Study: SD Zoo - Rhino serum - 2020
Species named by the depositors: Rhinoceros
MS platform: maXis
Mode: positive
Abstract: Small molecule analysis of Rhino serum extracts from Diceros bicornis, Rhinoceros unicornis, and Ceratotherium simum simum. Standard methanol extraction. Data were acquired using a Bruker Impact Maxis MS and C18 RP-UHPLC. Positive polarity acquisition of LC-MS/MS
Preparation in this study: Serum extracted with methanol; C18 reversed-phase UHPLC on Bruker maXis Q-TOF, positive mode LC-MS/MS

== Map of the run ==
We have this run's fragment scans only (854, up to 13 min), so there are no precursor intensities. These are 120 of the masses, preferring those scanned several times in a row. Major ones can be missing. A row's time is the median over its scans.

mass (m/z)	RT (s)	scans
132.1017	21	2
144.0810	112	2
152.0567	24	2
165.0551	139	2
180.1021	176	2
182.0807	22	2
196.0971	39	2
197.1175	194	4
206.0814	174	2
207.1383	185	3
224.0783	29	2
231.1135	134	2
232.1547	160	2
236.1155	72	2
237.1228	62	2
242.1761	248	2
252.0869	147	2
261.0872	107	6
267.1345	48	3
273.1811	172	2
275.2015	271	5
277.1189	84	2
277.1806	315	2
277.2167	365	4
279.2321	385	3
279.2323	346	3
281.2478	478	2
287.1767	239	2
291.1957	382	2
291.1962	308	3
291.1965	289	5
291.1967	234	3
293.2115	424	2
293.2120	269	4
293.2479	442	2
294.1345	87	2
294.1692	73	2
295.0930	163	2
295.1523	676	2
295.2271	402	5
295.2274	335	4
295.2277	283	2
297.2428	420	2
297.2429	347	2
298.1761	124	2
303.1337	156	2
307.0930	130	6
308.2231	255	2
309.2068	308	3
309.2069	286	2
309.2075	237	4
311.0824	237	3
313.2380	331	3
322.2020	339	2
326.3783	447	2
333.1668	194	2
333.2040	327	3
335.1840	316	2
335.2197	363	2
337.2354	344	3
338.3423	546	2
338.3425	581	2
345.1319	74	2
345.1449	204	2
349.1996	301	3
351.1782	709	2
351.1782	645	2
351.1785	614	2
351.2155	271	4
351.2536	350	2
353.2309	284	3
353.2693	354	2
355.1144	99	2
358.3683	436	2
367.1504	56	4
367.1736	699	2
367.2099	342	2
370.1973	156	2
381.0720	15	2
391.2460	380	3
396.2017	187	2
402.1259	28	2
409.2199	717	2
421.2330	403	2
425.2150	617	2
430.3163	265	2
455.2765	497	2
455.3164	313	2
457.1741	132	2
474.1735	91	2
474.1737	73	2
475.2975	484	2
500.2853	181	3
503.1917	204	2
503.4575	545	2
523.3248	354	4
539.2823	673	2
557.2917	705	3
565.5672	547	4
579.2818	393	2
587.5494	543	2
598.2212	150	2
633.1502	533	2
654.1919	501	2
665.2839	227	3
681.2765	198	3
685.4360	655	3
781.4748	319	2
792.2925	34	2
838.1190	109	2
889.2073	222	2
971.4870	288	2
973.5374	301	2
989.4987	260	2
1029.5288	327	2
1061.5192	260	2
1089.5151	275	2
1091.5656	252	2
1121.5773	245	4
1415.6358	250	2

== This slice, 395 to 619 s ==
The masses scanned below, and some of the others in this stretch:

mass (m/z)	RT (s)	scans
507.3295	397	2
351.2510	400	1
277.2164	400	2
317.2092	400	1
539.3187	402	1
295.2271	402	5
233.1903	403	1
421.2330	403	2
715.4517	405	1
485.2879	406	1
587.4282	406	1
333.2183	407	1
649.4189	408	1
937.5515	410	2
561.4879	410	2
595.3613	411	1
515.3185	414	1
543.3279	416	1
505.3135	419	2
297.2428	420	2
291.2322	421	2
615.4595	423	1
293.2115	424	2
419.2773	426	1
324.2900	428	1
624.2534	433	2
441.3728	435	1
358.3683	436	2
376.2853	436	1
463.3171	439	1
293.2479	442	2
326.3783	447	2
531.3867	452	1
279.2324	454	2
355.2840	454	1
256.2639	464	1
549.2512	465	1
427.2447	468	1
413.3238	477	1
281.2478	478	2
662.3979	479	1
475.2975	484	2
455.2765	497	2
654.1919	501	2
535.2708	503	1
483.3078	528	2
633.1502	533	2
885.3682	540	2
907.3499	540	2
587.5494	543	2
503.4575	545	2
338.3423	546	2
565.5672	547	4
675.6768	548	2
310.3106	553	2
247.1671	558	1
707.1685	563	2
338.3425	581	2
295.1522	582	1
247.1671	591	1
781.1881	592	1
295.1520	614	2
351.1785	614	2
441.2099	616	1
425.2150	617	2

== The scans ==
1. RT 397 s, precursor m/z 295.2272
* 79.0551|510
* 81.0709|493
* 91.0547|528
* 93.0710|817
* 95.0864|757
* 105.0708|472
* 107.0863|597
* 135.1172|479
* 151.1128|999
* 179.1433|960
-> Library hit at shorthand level: FA 18:3;O | C18H30O3 | [M+H]+. The places of the oxygens and of any double bond are not determined. Belongs to fatty acid.
Peak formulas, by exact mass: 79.0551 C6H7+; 81.0709 C6H9+; 91.0547 C7H7+; 93.0710 C7H9+; 95.0864 C7H11+; 105.0708 C8H9+; 107.0863 C8H11+; 135.1172 C10H15+; 151.1128 C10H15O+; 179.1433 C12H19O+

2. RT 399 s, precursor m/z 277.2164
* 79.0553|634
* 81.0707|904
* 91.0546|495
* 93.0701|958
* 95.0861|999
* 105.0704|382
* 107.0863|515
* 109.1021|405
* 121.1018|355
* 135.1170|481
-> Comes out with scan 1, and the two masses fit one molecule, C18H30O3, as [M+H]+ there and [M+H-H2O]+ here. That would make the ion C18H29O2+.
Peak formulas, by exact mass: 79.0553 C6H7+; 81.0707 C6H9+; 91.0546 C7H7+; 93.0701 C7H9+; 95.0861 C7H11+; 105.0704 C8H9+; 107.0863 C8H11+; 109.1021 C8H13+; 121.1018 C9H13+; 135.1170 C10H15+

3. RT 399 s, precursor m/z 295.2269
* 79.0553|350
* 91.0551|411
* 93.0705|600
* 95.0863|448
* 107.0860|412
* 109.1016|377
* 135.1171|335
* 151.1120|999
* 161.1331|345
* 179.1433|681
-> Likely formula C18H30O3 ([M+H]+, ion C18H31O3+). (p = 0.82).
Peak formulas, by exact mass: 79.0553 C6H7+; 91.0551 C7H7+; 93.0705 C7H9+; 95.0863 C7H11+; 107.0860 C8H11+; 109.1016 C8H13+; 135.1171 C10H15+; 151.1120 C10H15O+; 161.1331 C12H17+; 179.1433 C12H19O+

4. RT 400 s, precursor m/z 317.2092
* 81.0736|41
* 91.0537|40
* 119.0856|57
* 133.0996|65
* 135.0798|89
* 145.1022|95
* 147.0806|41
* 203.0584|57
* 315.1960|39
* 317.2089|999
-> Elutes with scan 1, and the two masses fit one molecule, C18H30O3, as [M+H]+ there and [M+Na]+ here. The ion is then C18H30NaO3+.
Peak formulas, by exact mass: 91.0537 C7H7+; 119.0856 C9H11+; 145.1022 C11H13+; 147.0806 C10H11O+; 317.2089 C18H30NaO3+ precursor

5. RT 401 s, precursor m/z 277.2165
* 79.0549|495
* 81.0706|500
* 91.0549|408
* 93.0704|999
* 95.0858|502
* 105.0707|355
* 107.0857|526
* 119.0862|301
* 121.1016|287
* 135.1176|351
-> Elutes with scan 1, and the two masses fit one molecule, C18H30O3, as [M+H]+ there and [M+H-H2O]+ here. The ion is then C18H29O2+.
Peak formulas, by exact mass: 79.0549 C6H7+; 81.0706 C6H9+; 91.0549 C7H7+; 93.0704 C7H9+; 95.0858 C7H11+; 105.0707 C8H9+; 107.0857 C8H11+; 119.0862 C9H11+; 121.1016 C9H13+; 135.1176 C10H15+

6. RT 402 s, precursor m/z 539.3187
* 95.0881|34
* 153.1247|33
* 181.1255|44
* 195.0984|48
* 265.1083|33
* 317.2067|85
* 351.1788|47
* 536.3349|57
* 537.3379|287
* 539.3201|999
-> Unassigned.

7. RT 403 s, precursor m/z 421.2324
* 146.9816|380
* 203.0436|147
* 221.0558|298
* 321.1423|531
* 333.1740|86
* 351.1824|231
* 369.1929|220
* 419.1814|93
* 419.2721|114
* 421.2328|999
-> Ion formula C18H39NaO7P+; adduct and structure open.

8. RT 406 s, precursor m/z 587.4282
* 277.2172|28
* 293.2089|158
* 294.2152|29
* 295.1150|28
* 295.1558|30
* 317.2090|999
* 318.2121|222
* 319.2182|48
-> Best ion formula, uncertain: C34H60NaO6+.
Peak formulas, by exact mass: 293.2089 C16H30NaO3+; 317.2090 C18H30NaO3+

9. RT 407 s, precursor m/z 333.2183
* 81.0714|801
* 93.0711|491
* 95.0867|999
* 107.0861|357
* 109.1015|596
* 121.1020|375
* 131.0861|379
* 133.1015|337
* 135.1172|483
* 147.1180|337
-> By mass alone: 147.1180 C11H15+, 135.1172 C10H15+, 133.1015 C10H13+, 131.0861 C10H11+, 121.1020 C9H13+, 109.1015 C8H13+, 107.0861 C8H11+, 95.0867 C7H11+, 93.0711 C7H9+.

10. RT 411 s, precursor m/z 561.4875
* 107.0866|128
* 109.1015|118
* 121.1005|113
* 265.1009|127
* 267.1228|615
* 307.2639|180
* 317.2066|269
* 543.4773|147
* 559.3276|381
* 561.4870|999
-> Ion formula C36H65O4+; adduct and structure open. A better scan would help confirm this.

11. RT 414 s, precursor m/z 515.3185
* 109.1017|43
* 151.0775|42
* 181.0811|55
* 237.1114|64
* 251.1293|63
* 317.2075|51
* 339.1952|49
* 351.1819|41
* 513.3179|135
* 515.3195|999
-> By mass alone: 109.1017 C8H13+.

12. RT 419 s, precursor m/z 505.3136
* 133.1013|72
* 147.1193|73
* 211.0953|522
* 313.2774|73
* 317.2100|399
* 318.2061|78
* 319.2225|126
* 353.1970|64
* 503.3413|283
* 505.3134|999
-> Best ion formula, uncertain: C27H46NaO7+. A better scan would help confirm this. (p = 0.83).
Peak formulas, by exact mass: 133.1013 C10H13+; 211.0953 C9H16NaO4+; 317.2100 C18H30NaO3+; 505.3134 C27H46NaO7+ precursor

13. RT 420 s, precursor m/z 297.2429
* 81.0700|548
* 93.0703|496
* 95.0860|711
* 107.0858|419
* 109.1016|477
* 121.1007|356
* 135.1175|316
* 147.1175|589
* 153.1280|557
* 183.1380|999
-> Ion formula C18H33O3+; adduct and structure open. (p = 1.00).
Peak formulas, by exact mass: 81.0700 C6H9+; 93.0703 C7H9+; 95.0860 C7H11+; 107.0858 C8H11+; 109.1016 C8H13+; 121.1007 C9H13+; 135.1175 C10H15+; 147.1175 C11H15+; 153.1280 C10H17O+; 183.1380 C11H19O2+

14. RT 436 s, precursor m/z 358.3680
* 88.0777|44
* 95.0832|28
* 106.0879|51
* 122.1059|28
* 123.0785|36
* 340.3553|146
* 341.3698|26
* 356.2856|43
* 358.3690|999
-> Best ion formula, uncertain: C22H48NO2+. The call may need more than this one scan.

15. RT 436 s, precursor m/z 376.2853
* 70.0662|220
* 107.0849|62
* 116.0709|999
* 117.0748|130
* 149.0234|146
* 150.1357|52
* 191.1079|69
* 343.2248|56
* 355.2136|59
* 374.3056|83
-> Likely formula C23H37NO3 ([M+H]+, ion C23H38NO3+). (p = 0.73).
Peak formulas, by exact mass: 70.0662 C4H8N+; 116.0709 C5H10NO2+; 149.0234 C8H5O3+; 191.1079 C12H15O2+

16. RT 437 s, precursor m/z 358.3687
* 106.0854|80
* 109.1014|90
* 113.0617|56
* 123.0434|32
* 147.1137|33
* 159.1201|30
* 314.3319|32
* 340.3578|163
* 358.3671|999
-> Neutral losses: H2O to 340.3578. By mass alone: 109.1014 C8H13+.

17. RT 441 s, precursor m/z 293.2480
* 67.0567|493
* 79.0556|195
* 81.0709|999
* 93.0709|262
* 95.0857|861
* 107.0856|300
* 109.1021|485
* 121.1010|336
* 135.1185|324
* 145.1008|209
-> A weak lead: FA 18:3 methyl ester, C19H32O2, [M+H]+. (p = 0.57).
Peak formulas, by exact mass: 79.0556 C6H7+; 81.0709 C6H9+; 93.0709 C7H9+; 95.0857 C7H11+; 107.0856 C8H11+; 109.1021 C8H13+; 121.1010 C9H13+; 145.1008 C11H13+

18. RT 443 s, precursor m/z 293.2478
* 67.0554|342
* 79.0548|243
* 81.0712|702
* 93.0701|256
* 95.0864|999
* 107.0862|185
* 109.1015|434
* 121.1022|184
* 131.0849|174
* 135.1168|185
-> A weak lead: FA 18:3 methyl ester, C19H32O2, [M+H]+. (p = 0.58).
Peak formulas, by exact mass: 67.0554 C5H7+; 79.0548 C6H7+; 81.0712 C6H9+; 93.0701 C7H9+; 95.0864 C7H11+; 107.0862 C8H11+; 109.1015 C8H13+; 121.1022 C9H13+; 135.1168 C10H15+

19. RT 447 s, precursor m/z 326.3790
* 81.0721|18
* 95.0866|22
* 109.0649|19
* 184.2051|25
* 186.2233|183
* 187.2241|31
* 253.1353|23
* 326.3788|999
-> [M]+ of C22H48N; a weak lead is Didecyl-dimethylammonium, CCCCCCCCCC[N+](C)(C)CCCCCCCCCC or something close to it. (p = 0.59). Likely class: Organonitrogen compounds. A better scan would help confirm this.
Peak formulas, by exact mass: 186.2233 C12H28N+; 326.3788 C22H48N+ precursor

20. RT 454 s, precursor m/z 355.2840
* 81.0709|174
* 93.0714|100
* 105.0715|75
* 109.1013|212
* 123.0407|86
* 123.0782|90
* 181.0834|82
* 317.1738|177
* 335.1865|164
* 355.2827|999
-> By mass alone: 109.1013 C8H13+, 93.0714 C7H9+, 81.0709 C6H9+.

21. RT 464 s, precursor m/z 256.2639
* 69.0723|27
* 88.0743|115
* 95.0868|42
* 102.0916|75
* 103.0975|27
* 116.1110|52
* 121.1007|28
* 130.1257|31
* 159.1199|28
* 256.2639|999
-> Ion formula C16H34NO+; adduct and structure open. A better scan would help confirm this.

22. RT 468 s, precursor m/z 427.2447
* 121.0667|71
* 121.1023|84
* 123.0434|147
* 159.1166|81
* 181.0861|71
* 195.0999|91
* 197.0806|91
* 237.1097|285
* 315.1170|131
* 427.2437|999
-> By mass alone: 121.1023 C9H13+.

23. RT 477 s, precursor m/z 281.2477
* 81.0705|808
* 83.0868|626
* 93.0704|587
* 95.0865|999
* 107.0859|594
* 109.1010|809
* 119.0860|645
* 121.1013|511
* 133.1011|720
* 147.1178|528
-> A weak lead: FA 18:1;O, C18H34O3, [M+H-H2O]+. (p = 0.56).
Peak formulas, by exact mass: 81.0705 C6H9+; 83.0868 C6H11+; 93.0704 C7H9+; 95.0865 C7H11+; 107.0859 C8H11+; 109.1010 C8H13+; 119.0860 C9H11+; 121.1013 C9H13+; 133.1011 C10H13+; 147.1178 C11H15+

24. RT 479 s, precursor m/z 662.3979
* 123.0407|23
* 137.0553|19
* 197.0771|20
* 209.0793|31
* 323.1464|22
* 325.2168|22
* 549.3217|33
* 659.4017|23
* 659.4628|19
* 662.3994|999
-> [M+Na]+ of C33H57N3O9; a weak lead is Enniatin B, CC(C)C1OC(=O)C(C(C)C)N(C)C(=O)C(C(C)C)OC(=O)C(C(C)C)N(C)C(=O)C(C(C)C)OC(=O)C(C(C)C)N(C)C1=O or something close to it. (p = 0.56). Likely class: Peptidomimetics.
Peak formulas, by exact mass: 123.0407 C2H7N2O4+; 137.0553 C3H9N2O4+; 197.0771 C5H13N2O6+; 209.0793 C9H14NaO4+; 662.3994 C33H57N3NaO9+ precursor
Structure candidates for C33H57N3O9 [M+Na]+, most likely first: Enniatin B, CC(C)C1OC(=O)C(C(C)C)N(C)C(=O)C(C(C)C)OC(=O)C(C(C)C)N(C)C(=O)C(C(C)C)OC(=O)C(C(C)C)N(C)C1=O: 36%; none of these: 64%

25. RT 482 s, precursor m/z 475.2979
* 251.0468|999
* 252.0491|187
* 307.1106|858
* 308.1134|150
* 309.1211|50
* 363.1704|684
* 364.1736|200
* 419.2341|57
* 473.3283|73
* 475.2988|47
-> Likely formula C28H43O4P ([M+H]+, ion C28H44O4P+). A better scan would help confirm this. (p = 0.82).
Peak formulas, by exact mass: 251.0468 C12H12O4P+; 307.1106 C16H20O4P+; 419.2341 C24H36O4P+; 475.2988 C28H44O4P+ precursor
Structure candidates for C28H43O4P [M+H]+, most likely first: bis(2,4-ditert-butylphenyl) hydrogen phosphate, CC(C)(C)c1ccc(OP(=O)(O)Oc2ccc(C(C)(C)C)cc2C(C)(C)C)c(C(C)(C)C)c1: 36%; bis(2,6-ditert-butylphenyl) hydrogen phosphate, CC(C)(C)c1cccc(C(C)(C)C)c1OP(=O)(O)Oc1c(C(C)(C)C)cccc1C(C)(C)C: 5%; bis(4-tert-butylphenyl) 2-ethylhexyl phosphate, CCCCC(CC)COP(=O)(Oc1ccc(C(C)(C)C)cc1)Oc1ccc(C(C)(C)C)cc1: 3%; CC(C)(C)CC(C)(C)c1ccc(OP(=O)(O)Oc2ccc(C(C)(C)CC(C)(C)C)cc2)cc1: 3%; none of these: 53%

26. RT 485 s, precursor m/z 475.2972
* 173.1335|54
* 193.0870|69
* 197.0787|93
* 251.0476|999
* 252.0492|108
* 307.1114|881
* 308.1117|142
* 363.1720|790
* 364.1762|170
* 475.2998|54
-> Likely formula C28H43O4P ([M+H]+, ion C28H44O4P+). (p = 0.90). Likely class: Organic phosphoric acids and derivatives.
Peak formulas, by exact mass: 173.1335 C13H17+; 251.0476 C12H12O4P+; 307.1114 C16H20O4P+; 363.1720 C20H28O4P+; 475.2998 C28H44O4P+ precursor

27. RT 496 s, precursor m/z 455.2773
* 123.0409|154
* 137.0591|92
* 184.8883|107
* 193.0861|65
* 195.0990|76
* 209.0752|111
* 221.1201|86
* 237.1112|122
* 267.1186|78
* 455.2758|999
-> No confident match or formula.

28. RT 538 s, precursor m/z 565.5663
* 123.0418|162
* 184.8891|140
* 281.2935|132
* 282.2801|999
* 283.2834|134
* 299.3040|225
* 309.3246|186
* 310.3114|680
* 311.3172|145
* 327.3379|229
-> [M+H]+ of C36H72N2O2; probably N-[2-(hexadecanoylamino)ethyl]octadecanamide, CCCCCCCCCCCCCCCCCC(=O)NCCNC(=O)CCCCCCCCCCCCCCC or a near isomer. (p = 0.74). Likely class: Fatty Acyls. A better scan would help confirm this.
Peak formulas, by exact mass: 282.2801 C18H36NO+; 310.3114 C20H40NO+; 327.3379 C20H43N2O+

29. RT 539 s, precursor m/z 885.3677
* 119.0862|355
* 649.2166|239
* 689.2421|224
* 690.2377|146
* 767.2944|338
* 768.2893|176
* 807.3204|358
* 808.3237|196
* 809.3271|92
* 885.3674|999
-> Tentatively CC(C)(c1ccccc1)c1ccc(OP2(=O)OCC3(CO2)COP(=O)(Oc2ccc(C(C)(C)c4ccccc4)cc2C(C)(C)c2ccccc2)OC3)c(C(C)(C)c2ccccc2)c1 (C53H58O8P2, [M+H]+). (p = 0.52).
Peak formulas, by exact mass: 119.0862 C9H11+; 689.2421 C38H43O8P2+; 807.3204 C47H53O8P2+; 885.3674 C53H59O8P2+ precursor
Structure candidates for C53H58O8P2 [M+H]+, most likely first: CC(C)(c1ccccc1)c1ccc(OP2(=O)OCC3(CO2)COP(=O)(Oc2ccc(C(C)(C)c4ccccc4)cc2C(C)(C)c2ccccc2)OC3)c(C(C)(C)c2ccccc2)c1: 52%; none of these: 48%

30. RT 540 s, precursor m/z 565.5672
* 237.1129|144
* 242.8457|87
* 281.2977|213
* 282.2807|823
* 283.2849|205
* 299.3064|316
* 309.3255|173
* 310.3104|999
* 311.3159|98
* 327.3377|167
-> [M+H]+ of C36H72N2O2; probably N-[2-(hexadecanoylamino)ethyl]octadecanamide, CCCCCCCCCCCCCCCCCC(=O)NCCNC(=O)CCCCCCCCCCCCCCC or a near isomer. (p = 0.71).
Peak formulas, by exact mass: 281.2977 C18H37N2+; 282.2807 C18H36NO+; 299.3064 C18H39N2O+; 310.3104 C20H40NO+; 327.3377 C20H43N2O+

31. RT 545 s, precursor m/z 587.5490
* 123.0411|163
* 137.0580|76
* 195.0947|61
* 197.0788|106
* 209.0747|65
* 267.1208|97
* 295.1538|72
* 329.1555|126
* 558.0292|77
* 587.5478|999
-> Comes out with scan 28, and the two masses fit one molecule, C36H72N2O2, as [M+H]+ there and [M+Na]+ here. That would make the ion C36H72N2NaO2+.

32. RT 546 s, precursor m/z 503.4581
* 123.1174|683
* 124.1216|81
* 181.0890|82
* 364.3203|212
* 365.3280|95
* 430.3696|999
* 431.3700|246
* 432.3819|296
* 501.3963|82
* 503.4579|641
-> Formula candidates: C32H59N2O2+ 0.56. Top candidate: [M+H]+ of C32H58N2O2. Under C32H59N2O2+: fragment formulas: 430.3696 C28H48NO2+, 364.3203 C23H42NO2+, 123.1174 C9H15+.

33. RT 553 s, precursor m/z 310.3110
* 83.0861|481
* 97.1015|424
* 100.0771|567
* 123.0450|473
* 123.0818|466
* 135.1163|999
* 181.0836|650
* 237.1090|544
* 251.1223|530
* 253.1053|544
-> Best ion formula, uncertain: C20H40NO+. Possibly formed in the source. Much of the strong signal is not assigned to this ion.

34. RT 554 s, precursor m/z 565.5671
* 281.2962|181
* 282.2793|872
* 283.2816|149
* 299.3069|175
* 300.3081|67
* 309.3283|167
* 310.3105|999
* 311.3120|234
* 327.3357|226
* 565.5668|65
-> [M+H]+ of C36H72N2O2; probably N-[2-(hexadecanoylamino)ethyl]octadecanamide, CCCCCCCCCCCCCCCCCC(=O)NCCNC(=O)CCCCCCCCCCCCCCC or a near isomer. (p = 0.72). Likely class: Fatty Acyls.
Peak formulas, by exact mass: 281.2962 C18H37N2+; 282.2793 C18H36NO+; 299.3069 C18H39N2O+; 309.3283 C20H41N2+; 310.3105 C20H40NO+; 565.5668 C36H73N2O2+ precursor

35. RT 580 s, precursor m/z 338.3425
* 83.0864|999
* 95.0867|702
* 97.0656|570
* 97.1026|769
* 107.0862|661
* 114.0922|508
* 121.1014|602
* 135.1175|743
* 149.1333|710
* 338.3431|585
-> Likely formula C22H43NO ([M+H]+, ion C22H44NO+). (p = 0.96). Likely class: Fatty Acyls.
Peak formulas, by exact mass: 83.0864 C6H11+; 95.0867 C7H11+; 97.0656 C6H9O+; 97.1026 C7H13+; 107.0862 C8H11+; 114.0922 C6H12NO+; 121.1014 C9H13+; 135.1175 C10H15+; 149.1333 C11H17+; 338.3431 C22H44NO+ precursor

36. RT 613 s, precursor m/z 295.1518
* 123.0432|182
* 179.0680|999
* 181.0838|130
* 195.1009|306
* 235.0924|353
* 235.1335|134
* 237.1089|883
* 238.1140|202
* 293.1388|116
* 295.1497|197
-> Best ion formula, uncertain: C14H24NaO5+. (p = 0.80).
Peak formulas, by exact mass: 123.0432 C5H8NaO2+; 179.0680 C8H12NaO3+; 181.0838 C8H14NaO3+; 195.1009 C9H16NaO3+; 235.1335 C14H19O3+; 295.1497 C14H24NaO5+ precursor
Structure candidates for C14H24O5 [M+Na]+, most likely first: 1,2-bis[(4S)-2,2-dimethyl-1,3-dioxolan-4-yl]but-3-en-2-ol, C=CC(O)(CC1COC(C)(C)O1)C1COC(C)(C)O1: 16%; none of these: 84%

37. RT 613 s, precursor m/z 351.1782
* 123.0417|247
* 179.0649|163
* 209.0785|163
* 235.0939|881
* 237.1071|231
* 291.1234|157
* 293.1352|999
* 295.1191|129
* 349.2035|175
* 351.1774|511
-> Best ion formula, uncertain: C17H28NaO6+. A better scan would help confirm this.

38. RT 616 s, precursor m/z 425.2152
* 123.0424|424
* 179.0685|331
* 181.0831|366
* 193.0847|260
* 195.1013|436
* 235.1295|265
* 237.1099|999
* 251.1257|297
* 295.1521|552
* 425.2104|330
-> Likely formula C20H34O8 ([M+Na]+, ion C20H34NaO8+). (p = 0.88).
Peak formulas, by exact mass: 123.0424 C5H8NaO2+; 179.0685 C8H12NaO3+; 181.0831 C8H14NaO3+; 193.0847 C9H14NaO3+; 237.1099 C11H18NaO4+; 251.1257 C12H20NaO4+; 295.1521 C14H24NaO5+

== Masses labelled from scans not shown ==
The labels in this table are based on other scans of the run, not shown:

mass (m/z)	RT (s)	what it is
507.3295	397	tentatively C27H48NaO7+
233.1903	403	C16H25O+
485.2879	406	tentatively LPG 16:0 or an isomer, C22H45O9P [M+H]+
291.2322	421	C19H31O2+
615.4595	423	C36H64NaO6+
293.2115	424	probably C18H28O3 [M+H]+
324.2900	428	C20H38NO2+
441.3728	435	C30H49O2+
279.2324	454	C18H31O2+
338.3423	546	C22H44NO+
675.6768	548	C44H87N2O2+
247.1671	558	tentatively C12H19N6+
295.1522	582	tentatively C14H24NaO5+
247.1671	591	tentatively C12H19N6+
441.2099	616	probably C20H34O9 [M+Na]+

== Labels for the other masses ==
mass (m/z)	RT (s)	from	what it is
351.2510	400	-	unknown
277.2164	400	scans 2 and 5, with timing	probably [M+H-H2O]+ of the molecule that gives 295.2271 (putatively FA 18:3;O)
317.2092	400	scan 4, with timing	probably [M+Na]+ of the molecule that gives 295.2271 (putatively FA 18:3;O)
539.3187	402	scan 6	unknown
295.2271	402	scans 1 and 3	putatively FA 18:3;O, C18H30O3 [M+H]+
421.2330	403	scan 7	probably C18H39NaO7P+
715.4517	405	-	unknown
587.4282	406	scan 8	tentatively C34H60NaO6+
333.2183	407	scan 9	unknown
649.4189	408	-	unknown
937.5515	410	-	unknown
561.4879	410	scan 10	probably C36H65O4+
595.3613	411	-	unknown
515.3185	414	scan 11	unknown
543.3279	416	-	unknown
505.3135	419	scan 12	tentatively C27H46NaO7+
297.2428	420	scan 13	C18H33O3+
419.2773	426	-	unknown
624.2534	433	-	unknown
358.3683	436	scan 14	tentatively C22H48NO2+
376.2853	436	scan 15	probably C23H37NO3 [M+H]+
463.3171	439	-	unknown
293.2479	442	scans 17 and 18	tentatively FA 18:3 methyl ester, C19H32O2 [M+H]+
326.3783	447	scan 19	tentatively Didecyl-dimethylammonium or an isomer, C22H48N [M]+, usually a lab contaminant
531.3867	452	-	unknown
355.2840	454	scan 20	unknown
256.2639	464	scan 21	probably C16H34NO+
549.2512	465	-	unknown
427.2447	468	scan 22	unknown
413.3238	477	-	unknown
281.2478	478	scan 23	tentatively FA 18:1;O, C18H34O3 [M+H-H2O]+
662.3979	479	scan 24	tentatively Enniatin B or an isomer, C33H57N3O9 [M+Na]+
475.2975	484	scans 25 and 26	probably C28H43O4P [M+H]+
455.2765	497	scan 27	unknown
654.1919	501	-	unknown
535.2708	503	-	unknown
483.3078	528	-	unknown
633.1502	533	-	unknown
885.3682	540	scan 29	tentatively CC(C)(c1ccccc1)c1ccc(OP2(=O)OCC3(CO2)COP(=O)(Oc2ccc(C(C)(C)c4ccccc4)cc2C(C)(C)c2ccccc2)OC3)c(C(C)(C)c2ccccc2)c1, C53H58O8P2 [M+H]+, usually a lab contaminant
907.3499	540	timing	probably [M+Na]+ of the molecule that gives 885.3682 (C53H58O8P2), usually a lab contaminant
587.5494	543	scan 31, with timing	probably [M+Na]+ of the molecule that gives 565.5672 (likely N-[2-(hexadecanoylamino)ethyl]octadecanamide or an isomer), usually a lab contaminant
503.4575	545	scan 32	unknown
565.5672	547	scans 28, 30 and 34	likely N-[2-(hexadecanoylamino)ethyl]octadecanamide or an isomer, C36H72N2O2 [M+H]+, usually a lab contaminant
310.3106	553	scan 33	tentatively C20H40NO+ (the spectrum may be mixed)
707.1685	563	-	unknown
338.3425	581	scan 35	probably C22H43NO [M+H]+
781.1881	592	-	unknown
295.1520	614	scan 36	tentatively C14H24NaO5+
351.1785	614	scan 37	tentatively C17H28NaO6+
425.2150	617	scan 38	probably C20H34O8 [M+Na]+

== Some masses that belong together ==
- At 402 s, 3 masses probably come from one molecule, putatively FA 18:3;O (C18H30O3): 295.2271 [M+H]+, 317.2092 [M+Na]+ and 277.2164 [M+H-H2O]+.
- At 540 s, 2 masses probably come from one molecule, tentatively CC(C)(c1ccccc1)c1ccc(OP2(=O)OCC3(CO2)COP(=O)(Oc2ccc(C(C)(C)c4ccccc4)cc2C(C)(C)c2ccccc2)OC3)c(C(C)(C)c2ccccc2)c1 (C53H58O8P2), usually a lab contaminant: 885.3682 [M+H]+ and 907.3499 [M+Na]+.
- At 547 s, 2 masses probably come from one molecule, likely N-[2-(hexadecanoylamino)ethyl]octadecanamide or an isomer (C36H72N2O2), usually a lab contaminant: 565.5672 [M+H]+ and 587.5494 [M+Na]+.